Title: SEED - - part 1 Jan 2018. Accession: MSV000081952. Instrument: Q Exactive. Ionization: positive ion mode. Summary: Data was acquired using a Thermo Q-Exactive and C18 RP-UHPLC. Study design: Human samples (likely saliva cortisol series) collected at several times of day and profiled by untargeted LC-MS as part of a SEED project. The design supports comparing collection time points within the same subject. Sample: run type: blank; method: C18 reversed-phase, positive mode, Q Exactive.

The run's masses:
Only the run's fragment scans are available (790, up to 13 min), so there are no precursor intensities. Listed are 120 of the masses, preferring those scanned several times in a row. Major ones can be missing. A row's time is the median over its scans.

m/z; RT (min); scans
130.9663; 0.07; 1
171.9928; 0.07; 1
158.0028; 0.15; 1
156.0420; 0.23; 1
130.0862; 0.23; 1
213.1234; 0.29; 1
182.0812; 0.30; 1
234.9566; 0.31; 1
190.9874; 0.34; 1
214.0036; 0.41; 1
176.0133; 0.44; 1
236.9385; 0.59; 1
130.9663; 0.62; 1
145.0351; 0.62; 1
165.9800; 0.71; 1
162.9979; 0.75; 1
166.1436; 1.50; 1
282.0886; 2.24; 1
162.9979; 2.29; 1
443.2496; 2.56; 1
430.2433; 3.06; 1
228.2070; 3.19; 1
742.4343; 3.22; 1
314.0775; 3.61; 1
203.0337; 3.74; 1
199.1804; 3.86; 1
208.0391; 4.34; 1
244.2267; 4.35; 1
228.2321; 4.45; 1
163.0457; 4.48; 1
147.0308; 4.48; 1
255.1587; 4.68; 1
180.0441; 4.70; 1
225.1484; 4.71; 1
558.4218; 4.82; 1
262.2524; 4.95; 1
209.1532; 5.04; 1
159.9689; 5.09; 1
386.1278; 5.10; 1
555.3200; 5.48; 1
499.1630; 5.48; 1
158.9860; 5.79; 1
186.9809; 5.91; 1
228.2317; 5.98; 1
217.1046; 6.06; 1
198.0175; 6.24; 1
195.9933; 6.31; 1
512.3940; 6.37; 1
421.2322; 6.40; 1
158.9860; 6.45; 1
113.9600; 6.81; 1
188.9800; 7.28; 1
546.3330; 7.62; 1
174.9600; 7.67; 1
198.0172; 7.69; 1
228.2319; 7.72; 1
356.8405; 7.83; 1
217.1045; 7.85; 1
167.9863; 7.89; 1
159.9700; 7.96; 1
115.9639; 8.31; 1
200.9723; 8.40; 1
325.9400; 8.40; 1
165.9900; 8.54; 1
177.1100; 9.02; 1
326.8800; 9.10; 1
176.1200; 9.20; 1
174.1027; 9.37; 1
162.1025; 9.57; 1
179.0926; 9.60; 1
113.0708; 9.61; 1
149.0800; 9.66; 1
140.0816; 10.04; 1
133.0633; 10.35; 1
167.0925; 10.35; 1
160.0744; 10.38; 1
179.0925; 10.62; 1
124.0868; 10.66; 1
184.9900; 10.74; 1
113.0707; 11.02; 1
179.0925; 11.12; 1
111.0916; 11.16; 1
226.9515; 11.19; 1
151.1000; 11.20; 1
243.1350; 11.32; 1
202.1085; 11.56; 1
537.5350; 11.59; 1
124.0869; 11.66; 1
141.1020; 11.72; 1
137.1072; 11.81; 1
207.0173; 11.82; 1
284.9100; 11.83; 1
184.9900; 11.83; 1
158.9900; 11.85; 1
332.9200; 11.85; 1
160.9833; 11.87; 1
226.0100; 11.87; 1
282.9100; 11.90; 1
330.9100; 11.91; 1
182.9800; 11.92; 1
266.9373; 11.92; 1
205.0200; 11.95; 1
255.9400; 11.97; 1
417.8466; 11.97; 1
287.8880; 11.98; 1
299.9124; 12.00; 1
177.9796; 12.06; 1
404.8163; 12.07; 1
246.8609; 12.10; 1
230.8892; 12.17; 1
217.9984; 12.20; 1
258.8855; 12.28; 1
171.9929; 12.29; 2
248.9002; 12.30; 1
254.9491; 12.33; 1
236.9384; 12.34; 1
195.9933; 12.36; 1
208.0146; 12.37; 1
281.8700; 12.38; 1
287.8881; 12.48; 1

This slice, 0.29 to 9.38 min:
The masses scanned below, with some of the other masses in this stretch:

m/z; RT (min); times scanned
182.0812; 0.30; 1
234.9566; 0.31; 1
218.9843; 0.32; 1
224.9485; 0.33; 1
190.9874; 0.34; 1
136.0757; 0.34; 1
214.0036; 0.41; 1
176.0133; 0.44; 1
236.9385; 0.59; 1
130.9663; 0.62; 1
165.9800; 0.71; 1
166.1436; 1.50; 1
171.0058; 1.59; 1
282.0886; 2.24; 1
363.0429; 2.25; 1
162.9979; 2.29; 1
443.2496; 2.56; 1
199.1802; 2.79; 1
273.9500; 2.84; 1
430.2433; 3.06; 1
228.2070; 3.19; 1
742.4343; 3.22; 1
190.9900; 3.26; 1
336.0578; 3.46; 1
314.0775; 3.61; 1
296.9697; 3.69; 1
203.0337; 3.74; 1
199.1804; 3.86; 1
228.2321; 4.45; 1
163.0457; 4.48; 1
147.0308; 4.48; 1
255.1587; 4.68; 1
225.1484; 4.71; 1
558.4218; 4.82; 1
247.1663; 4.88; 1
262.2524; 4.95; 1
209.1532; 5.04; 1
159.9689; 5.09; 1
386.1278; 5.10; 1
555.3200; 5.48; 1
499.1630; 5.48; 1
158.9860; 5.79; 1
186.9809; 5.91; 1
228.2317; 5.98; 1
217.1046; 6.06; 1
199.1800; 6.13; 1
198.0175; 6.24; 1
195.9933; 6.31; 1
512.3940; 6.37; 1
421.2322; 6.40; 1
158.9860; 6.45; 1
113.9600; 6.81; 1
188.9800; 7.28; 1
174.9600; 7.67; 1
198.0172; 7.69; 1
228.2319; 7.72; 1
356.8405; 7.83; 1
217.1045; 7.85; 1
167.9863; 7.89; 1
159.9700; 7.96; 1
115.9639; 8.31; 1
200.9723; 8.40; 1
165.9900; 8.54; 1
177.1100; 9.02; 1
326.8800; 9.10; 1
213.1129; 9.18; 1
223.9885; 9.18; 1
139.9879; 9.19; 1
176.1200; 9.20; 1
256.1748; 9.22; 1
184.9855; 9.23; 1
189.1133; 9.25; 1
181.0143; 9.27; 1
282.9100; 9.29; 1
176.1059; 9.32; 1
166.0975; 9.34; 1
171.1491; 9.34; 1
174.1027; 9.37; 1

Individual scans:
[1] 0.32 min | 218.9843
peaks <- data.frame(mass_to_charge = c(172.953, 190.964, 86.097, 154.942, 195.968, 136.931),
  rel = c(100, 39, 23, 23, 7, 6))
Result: Likely inorganic or metal-containing ion.

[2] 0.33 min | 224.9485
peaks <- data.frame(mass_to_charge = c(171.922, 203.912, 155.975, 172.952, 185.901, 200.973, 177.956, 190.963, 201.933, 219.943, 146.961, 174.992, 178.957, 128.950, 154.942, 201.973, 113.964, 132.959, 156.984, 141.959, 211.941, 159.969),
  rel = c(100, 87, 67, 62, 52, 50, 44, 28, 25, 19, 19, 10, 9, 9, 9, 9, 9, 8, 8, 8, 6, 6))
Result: Likely inorganic or metal-containing ion.

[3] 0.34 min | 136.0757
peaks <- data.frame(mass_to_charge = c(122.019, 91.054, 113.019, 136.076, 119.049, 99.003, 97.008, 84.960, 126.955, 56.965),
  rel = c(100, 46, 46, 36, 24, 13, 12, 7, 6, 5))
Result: Composition C8H10NO+; not identified further. Possibly formed in the source. Much of the strong signal is not assigned to this ion.

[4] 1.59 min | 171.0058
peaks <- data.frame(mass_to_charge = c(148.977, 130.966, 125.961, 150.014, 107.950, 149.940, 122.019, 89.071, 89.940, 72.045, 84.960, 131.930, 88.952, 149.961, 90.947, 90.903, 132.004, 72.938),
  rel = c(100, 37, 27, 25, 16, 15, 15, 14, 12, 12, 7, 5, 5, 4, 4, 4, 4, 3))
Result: Likely inorganic or metal-containing ion.

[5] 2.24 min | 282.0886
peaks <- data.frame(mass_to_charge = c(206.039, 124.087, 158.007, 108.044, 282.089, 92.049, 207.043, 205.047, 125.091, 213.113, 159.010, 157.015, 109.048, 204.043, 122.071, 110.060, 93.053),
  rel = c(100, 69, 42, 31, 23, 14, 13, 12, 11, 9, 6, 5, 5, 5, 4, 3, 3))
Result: No confident formula. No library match.

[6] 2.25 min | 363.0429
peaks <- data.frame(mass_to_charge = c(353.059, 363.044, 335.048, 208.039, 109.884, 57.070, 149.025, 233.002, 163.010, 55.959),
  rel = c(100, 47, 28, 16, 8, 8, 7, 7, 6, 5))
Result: Precursor loses CO to 335.048. No confident formula. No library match.

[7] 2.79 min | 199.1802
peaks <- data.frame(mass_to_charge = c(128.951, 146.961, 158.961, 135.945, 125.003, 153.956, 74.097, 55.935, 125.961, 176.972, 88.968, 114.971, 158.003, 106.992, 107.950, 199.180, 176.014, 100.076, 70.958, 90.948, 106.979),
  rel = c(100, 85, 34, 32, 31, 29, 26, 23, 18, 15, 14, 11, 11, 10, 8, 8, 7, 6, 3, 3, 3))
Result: Best ion formula, uncertain: C11H23N2O+. This ion alone may not settle the call. Much of the strong signal is not assigned to this ion.

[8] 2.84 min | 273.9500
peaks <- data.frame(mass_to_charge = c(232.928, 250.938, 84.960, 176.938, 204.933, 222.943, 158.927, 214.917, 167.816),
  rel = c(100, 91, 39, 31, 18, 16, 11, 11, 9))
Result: Likely inorganic or metal-containing ion.

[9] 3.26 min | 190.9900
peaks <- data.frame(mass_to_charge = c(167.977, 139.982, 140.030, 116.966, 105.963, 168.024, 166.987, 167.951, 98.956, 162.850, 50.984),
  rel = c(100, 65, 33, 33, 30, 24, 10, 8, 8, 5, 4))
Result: Likely inorganic or metal-containing ion.

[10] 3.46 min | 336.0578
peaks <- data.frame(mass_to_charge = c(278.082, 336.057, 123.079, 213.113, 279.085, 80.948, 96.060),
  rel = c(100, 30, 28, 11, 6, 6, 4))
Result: No confident formula. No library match.

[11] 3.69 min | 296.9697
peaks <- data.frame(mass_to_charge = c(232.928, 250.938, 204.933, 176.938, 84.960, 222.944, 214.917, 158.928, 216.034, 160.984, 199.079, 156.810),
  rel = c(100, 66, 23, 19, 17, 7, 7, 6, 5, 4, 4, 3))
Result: Likely inorganic or metal-containing ion.

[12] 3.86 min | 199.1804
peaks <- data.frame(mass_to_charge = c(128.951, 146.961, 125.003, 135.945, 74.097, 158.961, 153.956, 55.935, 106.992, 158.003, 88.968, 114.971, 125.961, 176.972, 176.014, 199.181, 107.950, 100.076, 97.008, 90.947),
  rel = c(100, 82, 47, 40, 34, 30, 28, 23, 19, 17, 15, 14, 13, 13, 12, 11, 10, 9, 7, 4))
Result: Best ion formula, uncertain: C11H23N2O+. This spectrum alone may not be enough to confirm it. Much of the strong signal is not assigned to this ion.

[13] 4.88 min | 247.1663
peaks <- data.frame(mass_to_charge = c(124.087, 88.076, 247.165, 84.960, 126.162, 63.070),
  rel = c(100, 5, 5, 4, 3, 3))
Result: Best ion formula, uncertain: C12H19N6+.
Fragment ions:
124.087 = C6H10N3+ (C6H9N3 lost)
247.165 = precursor

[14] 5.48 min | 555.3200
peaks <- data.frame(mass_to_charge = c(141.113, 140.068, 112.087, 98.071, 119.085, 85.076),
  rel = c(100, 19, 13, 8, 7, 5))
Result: No confident formula. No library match.

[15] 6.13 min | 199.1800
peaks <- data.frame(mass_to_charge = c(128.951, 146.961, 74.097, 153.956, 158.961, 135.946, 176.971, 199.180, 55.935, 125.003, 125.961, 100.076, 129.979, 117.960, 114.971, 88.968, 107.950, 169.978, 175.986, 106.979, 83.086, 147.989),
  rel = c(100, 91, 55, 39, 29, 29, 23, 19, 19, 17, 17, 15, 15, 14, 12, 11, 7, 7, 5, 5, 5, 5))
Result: Best ion formula, uncertain: C11H23N2O+. This scan alone may not settle the call. Much of the strong signal is not assigned to this ion.

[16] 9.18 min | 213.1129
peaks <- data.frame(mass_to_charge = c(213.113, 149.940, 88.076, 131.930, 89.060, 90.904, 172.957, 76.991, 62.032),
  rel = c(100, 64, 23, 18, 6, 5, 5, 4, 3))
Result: Likely inorganic or metal-containing ion.

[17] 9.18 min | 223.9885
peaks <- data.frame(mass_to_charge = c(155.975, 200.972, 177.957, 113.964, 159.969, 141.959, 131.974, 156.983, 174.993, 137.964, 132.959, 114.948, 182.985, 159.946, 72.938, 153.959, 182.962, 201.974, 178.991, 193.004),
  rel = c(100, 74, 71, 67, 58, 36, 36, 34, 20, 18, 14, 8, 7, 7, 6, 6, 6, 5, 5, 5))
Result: Likely inorganic or metal-containing ion.

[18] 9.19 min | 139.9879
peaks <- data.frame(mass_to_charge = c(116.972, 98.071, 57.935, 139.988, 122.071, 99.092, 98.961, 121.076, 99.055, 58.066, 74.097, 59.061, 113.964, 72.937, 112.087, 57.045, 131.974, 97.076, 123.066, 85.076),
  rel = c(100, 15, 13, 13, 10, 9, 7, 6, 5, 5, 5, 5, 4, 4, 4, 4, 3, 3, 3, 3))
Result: Probably not a sample metabolite as such: nickel adduct ion, NiC4H6N2+.

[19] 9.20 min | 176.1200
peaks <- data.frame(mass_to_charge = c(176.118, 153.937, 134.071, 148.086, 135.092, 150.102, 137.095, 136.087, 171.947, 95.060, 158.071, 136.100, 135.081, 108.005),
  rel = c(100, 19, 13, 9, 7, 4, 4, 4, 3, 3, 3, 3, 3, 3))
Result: No confident formula. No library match.

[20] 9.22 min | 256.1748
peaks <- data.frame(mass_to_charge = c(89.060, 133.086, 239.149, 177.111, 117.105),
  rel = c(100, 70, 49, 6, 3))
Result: [M+NH4]+ of C10H22O6; probably pentaethylene glycol, OCCOCCOCCOCCOCCO or a near isomer. Class: Organooxygen compounds.
Fragment ions:
89.060 = C4H9O2+
133.086 = C6H13O3+
177.111 = C8H17O4+
239.149 = C10H23O6+ (NH3 lost)
Chance of each structure for C10H22O6 [M+NH4]+:
pentaethylene glycol, OCCOCCOCCOCCOCCO, p=0.46
other, p=0.54

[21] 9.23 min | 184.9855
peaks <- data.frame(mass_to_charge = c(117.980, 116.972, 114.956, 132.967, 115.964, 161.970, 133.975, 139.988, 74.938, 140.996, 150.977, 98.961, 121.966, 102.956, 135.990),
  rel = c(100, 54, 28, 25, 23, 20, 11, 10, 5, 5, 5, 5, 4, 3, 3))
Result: Likely inorganic or metal-containing ion.

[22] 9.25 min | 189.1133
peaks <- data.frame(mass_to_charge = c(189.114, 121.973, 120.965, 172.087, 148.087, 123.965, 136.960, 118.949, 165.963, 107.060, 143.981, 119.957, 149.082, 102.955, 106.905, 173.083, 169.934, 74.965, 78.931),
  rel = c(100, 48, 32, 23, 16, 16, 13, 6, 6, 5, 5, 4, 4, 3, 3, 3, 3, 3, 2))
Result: Likely inorganic or metal-containing ion.

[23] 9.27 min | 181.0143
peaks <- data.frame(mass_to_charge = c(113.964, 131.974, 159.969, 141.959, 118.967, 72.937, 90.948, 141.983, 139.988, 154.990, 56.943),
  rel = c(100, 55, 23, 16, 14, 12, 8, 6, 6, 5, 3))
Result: Likely inorganic or metal-containing ion.

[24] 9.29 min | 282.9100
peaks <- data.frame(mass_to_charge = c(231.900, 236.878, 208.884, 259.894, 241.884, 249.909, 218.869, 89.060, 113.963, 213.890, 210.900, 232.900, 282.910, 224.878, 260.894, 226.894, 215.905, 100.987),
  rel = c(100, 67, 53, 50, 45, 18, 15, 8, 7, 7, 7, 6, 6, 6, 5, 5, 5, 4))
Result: Likely inorganic or metal-containing ion.

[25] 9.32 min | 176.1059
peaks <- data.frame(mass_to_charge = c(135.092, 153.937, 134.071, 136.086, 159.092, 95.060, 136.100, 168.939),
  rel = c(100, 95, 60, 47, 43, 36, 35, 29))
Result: Best ion formula, uncertain: C11H14NO+. This scan alone may not settle the call.

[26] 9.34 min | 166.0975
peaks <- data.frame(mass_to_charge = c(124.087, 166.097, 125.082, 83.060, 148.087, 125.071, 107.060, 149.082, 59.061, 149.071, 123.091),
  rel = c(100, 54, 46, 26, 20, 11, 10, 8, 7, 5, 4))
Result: Likely formula C8H11N3O ([M+H]+, ion C8H12N3O+).
Fragment ions:
59.061 = C2H7N2+ (C6H5NO lost)
83.060 = C4H7N2+ (C4H5NO lost)
107.060 = C6H7N2+ (C2H5NO lost)
124.087 = C6H10N3+ (C2H2O lost)
125.071 = C6H9N2O+ (C2H3N lost)
148.087 = C8H10N3+ (H2O lost)
149.071 = C8H9N2O+ (NH3 lost)
166.097 = precursor
Chance of each structure for C8H11N3O [M+H]+:
N-(2,5-dimethylpyrimidin-4-yl)acetamide, CC(=O)Nc1nc(C)ncc1C (in silico), p=0.09
CC(=O)Nc1cnc(C)nc1C (in silico), p=0.04
CC(=O)Nc1nc(C)cnc1C (in silico), p=0.04
other, p=0.83

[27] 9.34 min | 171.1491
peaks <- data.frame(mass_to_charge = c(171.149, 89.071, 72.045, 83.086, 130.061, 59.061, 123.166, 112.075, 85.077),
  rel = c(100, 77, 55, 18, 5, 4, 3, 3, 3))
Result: Likely formula C9H18N2O ([M+H]+, ion C9H19N2O+).
Fragment ions:
59.061 = C2H7N2+ (C7H12O lost)
72.045 = C3H6NO+ (C6H13N lost)
83.086 = C6H11+ (C3H8N2O lost)
85.077 = C4H9N2+ (C5H10O lost)
89.071 = C3H9N2O+ (C6H10 lost)
112.075 = C6H10NO+ (C3H9N lost)
171.149 = precursor
Chance of each structure for C9H18N2O [M+H]+:
3-Cyclohexyl-1,1-dimethylurea, CN(C)C(=O)NC1CCCCC1, p=0.28
other, p=0.72

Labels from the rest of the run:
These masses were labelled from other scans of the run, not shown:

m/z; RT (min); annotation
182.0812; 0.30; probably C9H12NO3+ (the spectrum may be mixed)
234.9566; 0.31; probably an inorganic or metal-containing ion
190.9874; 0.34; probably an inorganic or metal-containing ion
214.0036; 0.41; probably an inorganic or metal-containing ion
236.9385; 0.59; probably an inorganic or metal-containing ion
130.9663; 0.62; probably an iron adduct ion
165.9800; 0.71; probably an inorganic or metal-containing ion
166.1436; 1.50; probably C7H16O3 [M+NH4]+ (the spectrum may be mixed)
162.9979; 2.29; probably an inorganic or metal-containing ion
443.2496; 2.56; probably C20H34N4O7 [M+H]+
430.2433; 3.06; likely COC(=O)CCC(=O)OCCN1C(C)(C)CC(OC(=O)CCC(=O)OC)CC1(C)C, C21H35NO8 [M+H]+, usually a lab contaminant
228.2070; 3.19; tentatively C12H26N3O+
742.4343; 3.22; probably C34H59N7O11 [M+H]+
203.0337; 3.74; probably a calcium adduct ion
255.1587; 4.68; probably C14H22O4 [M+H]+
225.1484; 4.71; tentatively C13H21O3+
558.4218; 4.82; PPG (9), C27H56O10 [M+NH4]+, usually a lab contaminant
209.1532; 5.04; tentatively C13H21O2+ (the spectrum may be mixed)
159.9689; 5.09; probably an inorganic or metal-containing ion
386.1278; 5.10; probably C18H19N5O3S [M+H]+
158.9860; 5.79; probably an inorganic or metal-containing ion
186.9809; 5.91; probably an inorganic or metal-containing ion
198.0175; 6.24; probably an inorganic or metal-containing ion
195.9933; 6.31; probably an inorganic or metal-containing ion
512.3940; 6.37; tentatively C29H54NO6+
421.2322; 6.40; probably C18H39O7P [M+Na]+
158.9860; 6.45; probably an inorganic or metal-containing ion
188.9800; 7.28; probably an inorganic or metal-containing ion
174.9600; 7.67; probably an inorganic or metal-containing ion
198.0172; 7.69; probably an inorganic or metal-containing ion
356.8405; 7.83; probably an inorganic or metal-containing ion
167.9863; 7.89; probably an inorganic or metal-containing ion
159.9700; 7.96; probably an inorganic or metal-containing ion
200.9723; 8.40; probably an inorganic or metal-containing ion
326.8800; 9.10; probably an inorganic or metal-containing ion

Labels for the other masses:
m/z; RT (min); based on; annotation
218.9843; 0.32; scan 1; probably an inorganic or metal-containing ion
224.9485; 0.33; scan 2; probably an inorganic or metal-containing ion
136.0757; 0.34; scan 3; probably C8H10NO+ (the spectrum may be mixed)
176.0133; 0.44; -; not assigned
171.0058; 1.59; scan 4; probably an inorganic or metal-containing ion
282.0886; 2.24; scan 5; not assigned
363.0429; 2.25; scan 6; not assigned
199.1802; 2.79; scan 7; tentatively C11H23N2O+ (the spectrum may be mixed)
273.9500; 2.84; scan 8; probably an inorganic or metal-containing ion
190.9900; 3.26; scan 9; probably an inorganic or metal-containing ion
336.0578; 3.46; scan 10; not assigned
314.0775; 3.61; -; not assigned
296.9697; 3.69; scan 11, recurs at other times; probably an inorganic or metal-containing ion (perhaps background, or a peak's tail)
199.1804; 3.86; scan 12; tentatively C11H23N2O+ (the spectrum may be mixed)
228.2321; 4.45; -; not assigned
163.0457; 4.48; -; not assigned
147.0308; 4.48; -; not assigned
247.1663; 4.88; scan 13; tentatively C12H19N6+
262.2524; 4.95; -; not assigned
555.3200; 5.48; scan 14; not assigned
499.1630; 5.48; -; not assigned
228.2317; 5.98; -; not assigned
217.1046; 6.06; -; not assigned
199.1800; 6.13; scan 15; tentatively C11H23N2O+ (the spectrum may be mixed)
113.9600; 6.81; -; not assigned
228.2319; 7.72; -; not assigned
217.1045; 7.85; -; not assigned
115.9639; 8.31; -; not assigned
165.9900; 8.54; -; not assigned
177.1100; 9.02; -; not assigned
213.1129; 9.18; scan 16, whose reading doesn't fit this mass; not assigned
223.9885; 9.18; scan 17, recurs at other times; probably an inorganic or metal-containing ion (perhaps background, or a peak's tail)
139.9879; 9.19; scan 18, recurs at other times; probably a nickel adduct ion (perhaps background, or a peak's tail)
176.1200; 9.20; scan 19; not assigned
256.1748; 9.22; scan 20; likely pentaethylene glycol or an isomer, C10H22O6 [M+NH4]+, usually a lab contaminant
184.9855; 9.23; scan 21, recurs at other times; probably an inorganic or metal-containing ion (perhaps background, or a peak's tail)
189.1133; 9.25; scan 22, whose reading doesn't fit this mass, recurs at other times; not assigned (perhaps background, or a peak's tail)
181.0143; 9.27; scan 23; probably an inorganic or metal-containing ion
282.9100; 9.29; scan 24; probably an inorganic or metal-containing ion
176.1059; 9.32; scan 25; tentatively C11H14NO+
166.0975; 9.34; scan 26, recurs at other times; probably C8H11N3O [M+H]+ (perhaps background, or a peak's tail)
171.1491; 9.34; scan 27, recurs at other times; probably C9H18N2O [M+H]+ (perhaps background, or a peak's tail)
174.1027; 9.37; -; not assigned